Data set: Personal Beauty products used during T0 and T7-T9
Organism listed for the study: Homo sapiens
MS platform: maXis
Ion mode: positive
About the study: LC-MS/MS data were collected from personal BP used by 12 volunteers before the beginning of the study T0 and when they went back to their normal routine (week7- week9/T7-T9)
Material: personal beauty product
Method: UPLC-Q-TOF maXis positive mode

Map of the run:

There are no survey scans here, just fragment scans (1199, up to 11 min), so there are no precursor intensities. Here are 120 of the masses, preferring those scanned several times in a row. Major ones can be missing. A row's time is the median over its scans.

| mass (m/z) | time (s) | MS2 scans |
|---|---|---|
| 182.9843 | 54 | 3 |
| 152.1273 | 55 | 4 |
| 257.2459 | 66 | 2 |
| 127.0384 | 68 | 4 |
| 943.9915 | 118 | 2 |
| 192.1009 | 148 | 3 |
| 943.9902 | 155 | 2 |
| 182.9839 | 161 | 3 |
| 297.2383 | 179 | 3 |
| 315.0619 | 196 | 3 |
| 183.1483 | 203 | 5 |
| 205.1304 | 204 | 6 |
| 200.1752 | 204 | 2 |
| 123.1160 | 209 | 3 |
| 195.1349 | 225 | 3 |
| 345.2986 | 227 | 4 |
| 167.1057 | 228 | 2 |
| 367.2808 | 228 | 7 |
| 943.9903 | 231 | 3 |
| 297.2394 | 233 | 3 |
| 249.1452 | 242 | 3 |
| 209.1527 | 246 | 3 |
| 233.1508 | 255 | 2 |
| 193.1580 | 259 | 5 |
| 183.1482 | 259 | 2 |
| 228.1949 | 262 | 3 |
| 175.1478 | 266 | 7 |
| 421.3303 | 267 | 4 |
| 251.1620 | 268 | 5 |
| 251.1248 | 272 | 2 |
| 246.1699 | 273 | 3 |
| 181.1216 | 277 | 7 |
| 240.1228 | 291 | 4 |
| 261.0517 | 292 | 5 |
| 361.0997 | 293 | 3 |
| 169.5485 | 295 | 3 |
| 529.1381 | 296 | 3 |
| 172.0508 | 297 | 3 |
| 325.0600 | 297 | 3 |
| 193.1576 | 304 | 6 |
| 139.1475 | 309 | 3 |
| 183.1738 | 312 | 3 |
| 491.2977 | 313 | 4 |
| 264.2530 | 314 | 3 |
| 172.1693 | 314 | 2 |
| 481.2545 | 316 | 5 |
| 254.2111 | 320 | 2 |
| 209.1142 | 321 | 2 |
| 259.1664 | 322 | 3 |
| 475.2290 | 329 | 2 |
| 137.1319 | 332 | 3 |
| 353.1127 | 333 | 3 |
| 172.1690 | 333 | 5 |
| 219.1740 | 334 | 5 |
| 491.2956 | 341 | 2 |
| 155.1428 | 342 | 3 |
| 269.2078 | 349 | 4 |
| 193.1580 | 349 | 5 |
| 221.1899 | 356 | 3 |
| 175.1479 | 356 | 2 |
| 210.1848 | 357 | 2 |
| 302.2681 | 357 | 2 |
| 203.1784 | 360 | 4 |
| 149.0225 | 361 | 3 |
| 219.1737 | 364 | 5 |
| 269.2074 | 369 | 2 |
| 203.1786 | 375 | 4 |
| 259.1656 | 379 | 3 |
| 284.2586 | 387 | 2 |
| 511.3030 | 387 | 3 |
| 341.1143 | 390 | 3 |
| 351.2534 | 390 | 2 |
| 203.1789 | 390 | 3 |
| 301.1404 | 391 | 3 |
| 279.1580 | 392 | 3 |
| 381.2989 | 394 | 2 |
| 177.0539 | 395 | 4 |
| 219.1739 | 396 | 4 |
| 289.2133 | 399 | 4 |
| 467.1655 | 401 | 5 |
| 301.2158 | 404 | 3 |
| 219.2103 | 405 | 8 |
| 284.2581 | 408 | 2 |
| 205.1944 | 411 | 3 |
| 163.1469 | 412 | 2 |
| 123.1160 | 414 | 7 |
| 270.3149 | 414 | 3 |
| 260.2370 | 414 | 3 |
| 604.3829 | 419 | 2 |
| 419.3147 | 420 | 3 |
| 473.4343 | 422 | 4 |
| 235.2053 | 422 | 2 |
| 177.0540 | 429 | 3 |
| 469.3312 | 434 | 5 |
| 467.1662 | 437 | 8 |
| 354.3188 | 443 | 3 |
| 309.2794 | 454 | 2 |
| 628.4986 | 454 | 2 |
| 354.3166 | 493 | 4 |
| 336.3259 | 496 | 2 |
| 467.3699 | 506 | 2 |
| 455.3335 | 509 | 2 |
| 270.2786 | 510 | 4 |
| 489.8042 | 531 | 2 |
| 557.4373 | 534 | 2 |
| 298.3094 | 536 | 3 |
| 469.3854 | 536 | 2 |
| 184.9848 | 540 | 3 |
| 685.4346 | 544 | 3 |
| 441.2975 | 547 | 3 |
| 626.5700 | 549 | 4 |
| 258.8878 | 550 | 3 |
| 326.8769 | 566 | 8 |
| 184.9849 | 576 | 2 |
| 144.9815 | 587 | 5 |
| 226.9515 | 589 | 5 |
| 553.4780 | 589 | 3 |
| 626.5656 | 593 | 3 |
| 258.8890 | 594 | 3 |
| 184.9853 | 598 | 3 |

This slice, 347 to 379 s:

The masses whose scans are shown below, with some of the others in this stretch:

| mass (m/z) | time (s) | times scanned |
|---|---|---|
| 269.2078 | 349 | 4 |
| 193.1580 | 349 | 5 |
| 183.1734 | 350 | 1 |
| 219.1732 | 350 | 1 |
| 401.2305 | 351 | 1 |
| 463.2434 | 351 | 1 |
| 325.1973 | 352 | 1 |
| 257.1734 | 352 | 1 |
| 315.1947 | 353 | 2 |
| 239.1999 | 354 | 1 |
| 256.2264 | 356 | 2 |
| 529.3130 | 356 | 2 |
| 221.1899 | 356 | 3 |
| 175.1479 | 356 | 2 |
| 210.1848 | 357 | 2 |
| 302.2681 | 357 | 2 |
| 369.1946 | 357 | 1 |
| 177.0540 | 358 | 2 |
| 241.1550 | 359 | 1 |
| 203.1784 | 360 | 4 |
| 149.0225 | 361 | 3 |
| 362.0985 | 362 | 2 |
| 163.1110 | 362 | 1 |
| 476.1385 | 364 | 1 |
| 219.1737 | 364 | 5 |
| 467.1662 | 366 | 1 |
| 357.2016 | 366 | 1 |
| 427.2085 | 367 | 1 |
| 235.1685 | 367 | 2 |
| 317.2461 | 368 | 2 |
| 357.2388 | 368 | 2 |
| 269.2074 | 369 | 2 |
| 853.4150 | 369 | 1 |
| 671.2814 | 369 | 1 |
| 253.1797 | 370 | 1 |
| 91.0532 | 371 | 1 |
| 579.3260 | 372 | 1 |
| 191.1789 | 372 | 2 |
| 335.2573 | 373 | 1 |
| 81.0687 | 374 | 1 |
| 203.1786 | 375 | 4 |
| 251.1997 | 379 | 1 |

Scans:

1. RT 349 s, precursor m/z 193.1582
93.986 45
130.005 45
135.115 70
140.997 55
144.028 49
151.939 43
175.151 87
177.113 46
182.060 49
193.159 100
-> Composition C13H21O+; not identified further. A better scan would help confirm this. Much of the strong signal is not assigned to this ion.

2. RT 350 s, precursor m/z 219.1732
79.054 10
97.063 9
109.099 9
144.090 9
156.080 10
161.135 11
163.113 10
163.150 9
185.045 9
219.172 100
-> Tentative composition C15H23O+.

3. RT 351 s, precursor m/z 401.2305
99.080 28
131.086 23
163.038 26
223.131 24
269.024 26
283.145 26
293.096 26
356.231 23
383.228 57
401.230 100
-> Tentative composition C22H34NaO5+. This spectrum alone may not be enough to confirm it. Much of the strong signal is not assigned to this ion.

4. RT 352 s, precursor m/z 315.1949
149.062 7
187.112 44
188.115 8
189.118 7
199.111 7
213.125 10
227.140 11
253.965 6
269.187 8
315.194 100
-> Tentatively CC(C)c1ccc2c(c1)C(=O)CC1C(C)(C(=O)O)CCCC21C or a related isomer (C20H26O3, [M+H]+).

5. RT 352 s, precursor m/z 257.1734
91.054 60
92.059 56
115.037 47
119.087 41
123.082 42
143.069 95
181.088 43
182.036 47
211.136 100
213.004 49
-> Unassigned.

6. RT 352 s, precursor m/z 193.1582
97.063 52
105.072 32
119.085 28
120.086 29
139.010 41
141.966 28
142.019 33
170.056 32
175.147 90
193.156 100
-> Neutral losses: H2O to 175.147.

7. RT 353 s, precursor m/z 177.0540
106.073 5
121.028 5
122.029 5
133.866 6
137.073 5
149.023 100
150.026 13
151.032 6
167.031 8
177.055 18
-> Tentative composition C10H9O3+. This spectrum alone may not be enough to confirm it.
Peak formulas, by exact mass:
121.028 C7H5O2+ (loss of C3H4O)
149.023 C8H5O3+ (loss of C2H4)
177.055 C10H9O3+ (precursor)
Possible structures for C10H10O4 [M+H-H2O]+ (probability):
23% Monoethyl phthalate, CCOC(=O)c1ccccc1C(=O)O
77% not listed

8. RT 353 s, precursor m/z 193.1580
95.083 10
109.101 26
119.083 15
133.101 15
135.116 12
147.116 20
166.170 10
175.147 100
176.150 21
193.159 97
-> Composition C13H21O+; not identified further.
Peak formulas, by exact mass:
109.101 C8H13+ (loss of C5H8O)
133.101 C10H13+ (loss of C3H8O)
135.116 C10H15+ (loss of C3H6O)
147.116 C11H15+ (loss of C2H6O)
175.147 C13H19+ (loss of H2O)
193.159 C13H21O+ (precursor)
Possible structures for C13H20O [M+H]+ (probability):
14% 8-methyl-10-methylidene-12-oxatricyclo[6.3.1.01,5]dodecane, C=C1CC2(C)CCC3CCCC3(C1)O2
12% Cycloionone, CC1=CC=C2C(C)(C)CCCC2(C)O1
5% Isospirene, CC1=CCC(C)C(C)C12C=CC(C)O2
69% not listed

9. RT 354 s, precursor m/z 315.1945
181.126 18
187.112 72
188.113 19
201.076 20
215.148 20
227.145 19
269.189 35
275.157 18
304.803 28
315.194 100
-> Tentative composition C20H27O3+. Much of the strong signal is not assigned to this ion.

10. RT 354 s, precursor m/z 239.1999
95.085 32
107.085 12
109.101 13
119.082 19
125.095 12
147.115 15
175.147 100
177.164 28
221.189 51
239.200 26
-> Composition C15H27O2+; not identified further.
Peak formulas, by exact mass:
95.085 C7H11+
107.085 C8H11+
109.101 C8H13+
125.095 C8H13O+
175.147 C13H19+
177.164 C13H21+ (loss of C2H6O2)
221.189 C15H25O+ (loss of H2O)
239.200 C15H27O2+ (precursor)

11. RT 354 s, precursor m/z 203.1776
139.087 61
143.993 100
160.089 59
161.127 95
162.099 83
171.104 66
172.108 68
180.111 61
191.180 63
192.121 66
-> Tentative composition C15H23+. A better scan would help confirm this. Much of the strong signal is not assigned to this ion.

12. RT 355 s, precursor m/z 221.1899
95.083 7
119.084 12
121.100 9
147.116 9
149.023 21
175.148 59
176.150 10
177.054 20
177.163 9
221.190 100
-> Composition C15H25O+; not identified further.
Peak formulas, by exact mass:
119.084 C9H11+
121.100 C9H13+
147.116 C11H15+ (loss of C4H10O)
175.148 C13H19+ (loss of C2H6O)
177.163 C13H21+ (loss of C2H4O)
221.190 C15H25O+ (precursor)

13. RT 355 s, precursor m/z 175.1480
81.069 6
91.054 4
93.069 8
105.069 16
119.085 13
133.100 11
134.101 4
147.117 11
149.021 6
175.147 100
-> Composition C13H19+; not identified further.
Peak formulas, by exact mass:
81.069 C6H9+ (loss of C7H10)
91.054 C7H7+ (loss of C6H12)
93.069 C7H9+ (loss of C6H10)
105.069 C8H9+ (loss of C5H10)
119.085 C9H11+ (loss of C4H8)
133.100 C10H13+ (loss of C3H6)
147.117 C11H15+ (loss of C2H4)
175.147 C13H19+ (precursor)

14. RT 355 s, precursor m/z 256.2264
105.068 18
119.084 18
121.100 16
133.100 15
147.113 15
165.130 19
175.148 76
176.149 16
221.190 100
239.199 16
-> Tentative composition C15H30NO2+.
Peak formulas, by exact mass:
119.084 C9H11+
121.100 C9H13+
175.148 C13H19+
221.190 C15H25O+ (loss of H2O + NH3)
239.199 C15H27O2+ (loss of NH3)

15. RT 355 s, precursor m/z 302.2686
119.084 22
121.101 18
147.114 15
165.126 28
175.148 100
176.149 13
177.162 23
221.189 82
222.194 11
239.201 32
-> Candidate ion formulas, none certain: C17H36NO3+, score 0.37.

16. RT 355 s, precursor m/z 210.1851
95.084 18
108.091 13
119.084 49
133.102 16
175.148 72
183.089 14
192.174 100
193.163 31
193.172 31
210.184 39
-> Likely formula C13H23NO ([M+H]+, ion C13H24NO+).

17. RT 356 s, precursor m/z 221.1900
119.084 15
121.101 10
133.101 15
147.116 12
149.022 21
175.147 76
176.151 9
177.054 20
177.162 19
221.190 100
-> Composition C15H25O+; not identified further.
Peak formulas, by exact mass:
119.084 C9H11+
121.101 C9H13+
133.101 C10H13+ (loss of C5H12O)
147.116 C11H15+ (loss of C4H10O)
175.147 C13H19+ (loss of C2H6O)
177.162 C13H21+ (loss of C2H4O)
221.190 C15H25O+ (precursor)

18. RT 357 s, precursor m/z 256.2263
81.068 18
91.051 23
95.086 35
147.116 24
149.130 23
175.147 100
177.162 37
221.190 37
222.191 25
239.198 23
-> Tentative composition C15H30NO2+. Much of the strong signal is not assigned to this ion.

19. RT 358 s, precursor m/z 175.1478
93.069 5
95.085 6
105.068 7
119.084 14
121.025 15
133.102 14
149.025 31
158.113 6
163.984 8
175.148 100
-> Composition C13H19+; not identified further. A better scan would help confirm this.

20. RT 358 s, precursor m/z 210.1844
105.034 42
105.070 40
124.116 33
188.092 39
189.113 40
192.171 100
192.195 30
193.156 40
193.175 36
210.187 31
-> Composition C13H24NO+; not identified further. A better scan would help confirm this. Much of the strong signal is not assigned to this ion.

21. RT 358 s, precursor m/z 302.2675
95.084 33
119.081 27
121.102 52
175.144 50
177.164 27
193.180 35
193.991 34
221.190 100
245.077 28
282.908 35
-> No annotation.

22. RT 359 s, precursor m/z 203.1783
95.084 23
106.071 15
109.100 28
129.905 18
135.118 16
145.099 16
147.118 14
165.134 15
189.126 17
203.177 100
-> Small ions: 147.118 C11H15+.

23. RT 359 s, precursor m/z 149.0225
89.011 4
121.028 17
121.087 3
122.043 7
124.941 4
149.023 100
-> Tentative composition C8H5O3+. A better scan would help confirm this.

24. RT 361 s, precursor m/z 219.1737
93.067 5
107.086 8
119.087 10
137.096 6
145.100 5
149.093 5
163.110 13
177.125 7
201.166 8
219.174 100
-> Composition C15H23O+; not identified further.

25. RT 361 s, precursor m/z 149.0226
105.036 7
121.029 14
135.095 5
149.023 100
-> Tentative composition C8H5O3+.
Peak formulas, by exact mass:
121.029 C7H5O2+ (loss of CO)
149.023 C8H5O3+ (precursor)

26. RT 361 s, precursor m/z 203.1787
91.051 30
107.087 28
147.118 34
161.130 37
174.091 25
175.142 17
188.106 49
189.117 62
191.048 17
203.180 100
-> Tentative composition C15H23+. Much of the strong signal is not assigned to this ion.

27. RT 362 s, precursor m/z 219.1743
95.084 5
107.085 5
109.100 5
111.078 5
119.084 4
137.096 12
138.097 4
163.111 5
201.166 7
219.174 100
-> Composition C15H23O+; not identified further.
Peak formulas, by exact mass:
107.085 C8H11+
109.100 C8H13+
119.084 C9H11+
137.096 C9H13O+ (loss of C6H10)
163.111 C11H15O+ (loss of C4H8)
219.174 C15H23O+ (precursor)
Possible structures for C15H22O [M+H]+ (probability):
32% alpha-Cyperone, C=C(C)C1C=C2C(C)C(=O)CCC2(C)CC1
14% Nootkatone, C=C(C)C1CCC2=CC(=O)CC(C)C2(C)C1
4% C=C(C)C1CCC2(C)C(=CC(=O)CC2C)C1
50% not listed

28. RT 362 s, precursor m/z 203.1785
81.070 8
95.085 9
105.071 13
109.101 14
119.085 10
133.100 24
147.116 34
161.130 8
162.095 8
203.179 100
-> Composition C15H23+; not identified further.

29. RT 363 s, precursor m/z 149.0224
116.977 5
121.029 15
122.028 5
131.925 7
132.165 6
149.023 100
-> Tentative composition C8H5O3+. A better scan would help confirm this.

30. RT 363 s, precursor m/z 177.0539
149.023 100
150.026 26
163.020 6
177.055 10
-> Candidate ion formulas, none certain: C10H9O3+, score 0.61. Neutral losses: C2H4 to 149.023.

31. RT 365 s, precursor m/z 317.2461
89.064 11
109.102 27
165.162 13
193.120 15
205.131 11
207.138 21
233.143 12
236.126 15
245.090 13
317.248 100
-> Small ions: 109.102 C8H13+.

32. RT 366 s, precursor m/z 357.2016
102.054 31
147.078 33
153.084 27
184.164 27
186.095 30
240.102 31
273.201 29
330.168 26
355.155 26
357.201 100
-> Small ions: 102.054 C4H8NO2+.

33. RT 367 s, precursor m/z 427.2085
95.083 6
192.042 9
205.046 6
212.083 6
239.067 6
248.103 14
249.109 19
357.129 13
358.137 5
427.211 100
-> Tentative composition C25H31O6+.

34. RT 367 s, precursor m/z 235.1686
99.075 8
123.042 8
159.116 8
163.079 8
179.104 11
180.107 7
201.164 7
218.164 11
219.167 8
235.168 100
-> Tentative composition C15H23O2+. A better scan would help confirm this.

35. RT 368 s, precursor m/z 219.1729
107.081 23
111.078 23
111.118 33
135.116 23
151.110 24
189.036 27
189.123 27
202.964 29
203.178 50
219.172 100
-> Composition C15H23O+; not identified further. A better scan would help confirm this. Much of the strong signal is not assigned to this ion.

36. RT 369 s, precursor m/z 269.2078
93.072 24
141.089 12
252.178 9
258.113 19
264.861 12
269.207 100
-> Composition C14H30NaO3+; not identified further. This ion alone may not settle the call.

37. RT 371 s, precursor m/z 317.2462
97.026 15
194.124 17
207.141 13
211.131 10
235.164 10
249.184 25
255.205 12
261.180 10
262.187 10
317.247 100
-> Neutral losses: C5H8 to 249.184.

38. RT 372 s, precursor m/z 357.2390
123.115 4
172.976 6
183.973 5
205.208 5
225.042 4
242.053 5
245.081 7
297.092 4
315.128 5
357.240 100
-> Tentative composition C21H34NaO3+. This ion alone may not settle the call.

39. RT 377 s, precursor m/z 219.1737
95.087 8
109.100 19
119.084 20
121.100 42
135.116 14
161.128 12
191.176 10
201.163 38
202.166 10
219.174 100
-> Level 4: C15H23O+.
Peak formulas, by exact mass:
95.087 C7H11+
109.100 C8H13+
119.084 C9H11+
121.100 C9H13+ (loss of C6H10O)
135.116 C10H15+ (loss of C5H8O)
201.163 C15H21+ (loss of H2O)
219.174 C15H23O+ (precursor)

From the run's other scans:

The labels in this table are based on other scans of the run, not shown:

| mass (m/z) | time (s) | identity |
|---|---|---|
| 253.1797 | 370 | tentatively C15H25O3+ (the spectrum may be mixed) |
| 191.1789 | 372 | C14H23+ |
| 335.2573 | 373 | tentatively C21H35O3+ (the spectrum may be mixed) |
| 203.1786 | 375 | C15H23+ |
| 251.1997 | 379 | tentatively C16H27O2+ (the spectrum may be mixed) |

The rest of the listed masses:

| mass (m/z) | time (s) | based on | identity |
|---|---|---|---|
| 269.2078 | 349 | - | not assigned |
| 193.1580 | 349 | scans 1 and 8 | probably C13H21O+ (the spectrum may be mixed) |
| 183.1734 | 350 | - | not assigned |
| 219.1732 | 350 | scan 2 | tentatively C15H23O+ |
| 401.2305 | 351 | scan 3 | tentatively C22H34NaO5+ (the spectrum may be mixed) |
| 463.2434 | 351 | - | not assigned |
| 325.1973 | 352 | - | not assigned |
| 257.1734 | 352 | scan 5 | not assigned |
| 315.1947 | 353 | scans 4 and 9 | tentatively CC(C)c1ccc2c(c1)C(=O)CC1C(C)(C(=O)O)CCCC21C or an isomer, C20H26O3 [M+H]+ |
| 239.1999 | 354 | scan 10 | C15H27O2+ |
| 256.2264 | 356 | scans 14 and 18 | tentatively C15H30NO2+ |
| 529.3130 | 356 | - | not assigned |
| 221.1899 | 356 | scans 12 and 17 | C15H25O+ |
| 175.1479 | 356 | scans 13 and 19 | C13H19+ |
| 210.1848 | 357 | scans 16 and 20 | probably C13H23NO [M+H]+ |
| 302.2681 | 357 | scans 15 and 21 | not assigned |
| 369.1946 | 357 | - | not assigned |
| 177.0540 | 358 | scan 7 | tentatively C10H9O3+ |
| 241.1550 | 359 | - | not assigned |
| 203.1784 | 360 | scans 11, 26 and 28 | tentatively C15H23+ (the spectrum may be mixed) |
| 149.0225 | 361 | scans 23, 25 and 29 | tentatively C8H5O3+ |
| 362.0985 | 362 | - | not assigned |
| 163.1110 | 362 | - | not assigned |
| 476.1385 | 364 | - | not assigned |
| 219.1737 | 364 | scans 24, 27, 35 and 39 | probably C15H23O+ |
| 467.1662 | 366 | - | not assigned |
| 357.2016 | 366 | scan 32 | not assigned |
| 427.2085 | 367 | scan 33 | tentatively C25H31O6+ |
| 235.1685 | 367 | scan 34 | tentatively C15H23O2+ |
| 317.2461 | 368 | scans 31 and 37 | not assigned |
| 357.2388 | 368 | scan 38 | tentatively C21H34NaO3+ |
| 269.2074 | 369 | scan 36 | probably C14H30NaO3+ |
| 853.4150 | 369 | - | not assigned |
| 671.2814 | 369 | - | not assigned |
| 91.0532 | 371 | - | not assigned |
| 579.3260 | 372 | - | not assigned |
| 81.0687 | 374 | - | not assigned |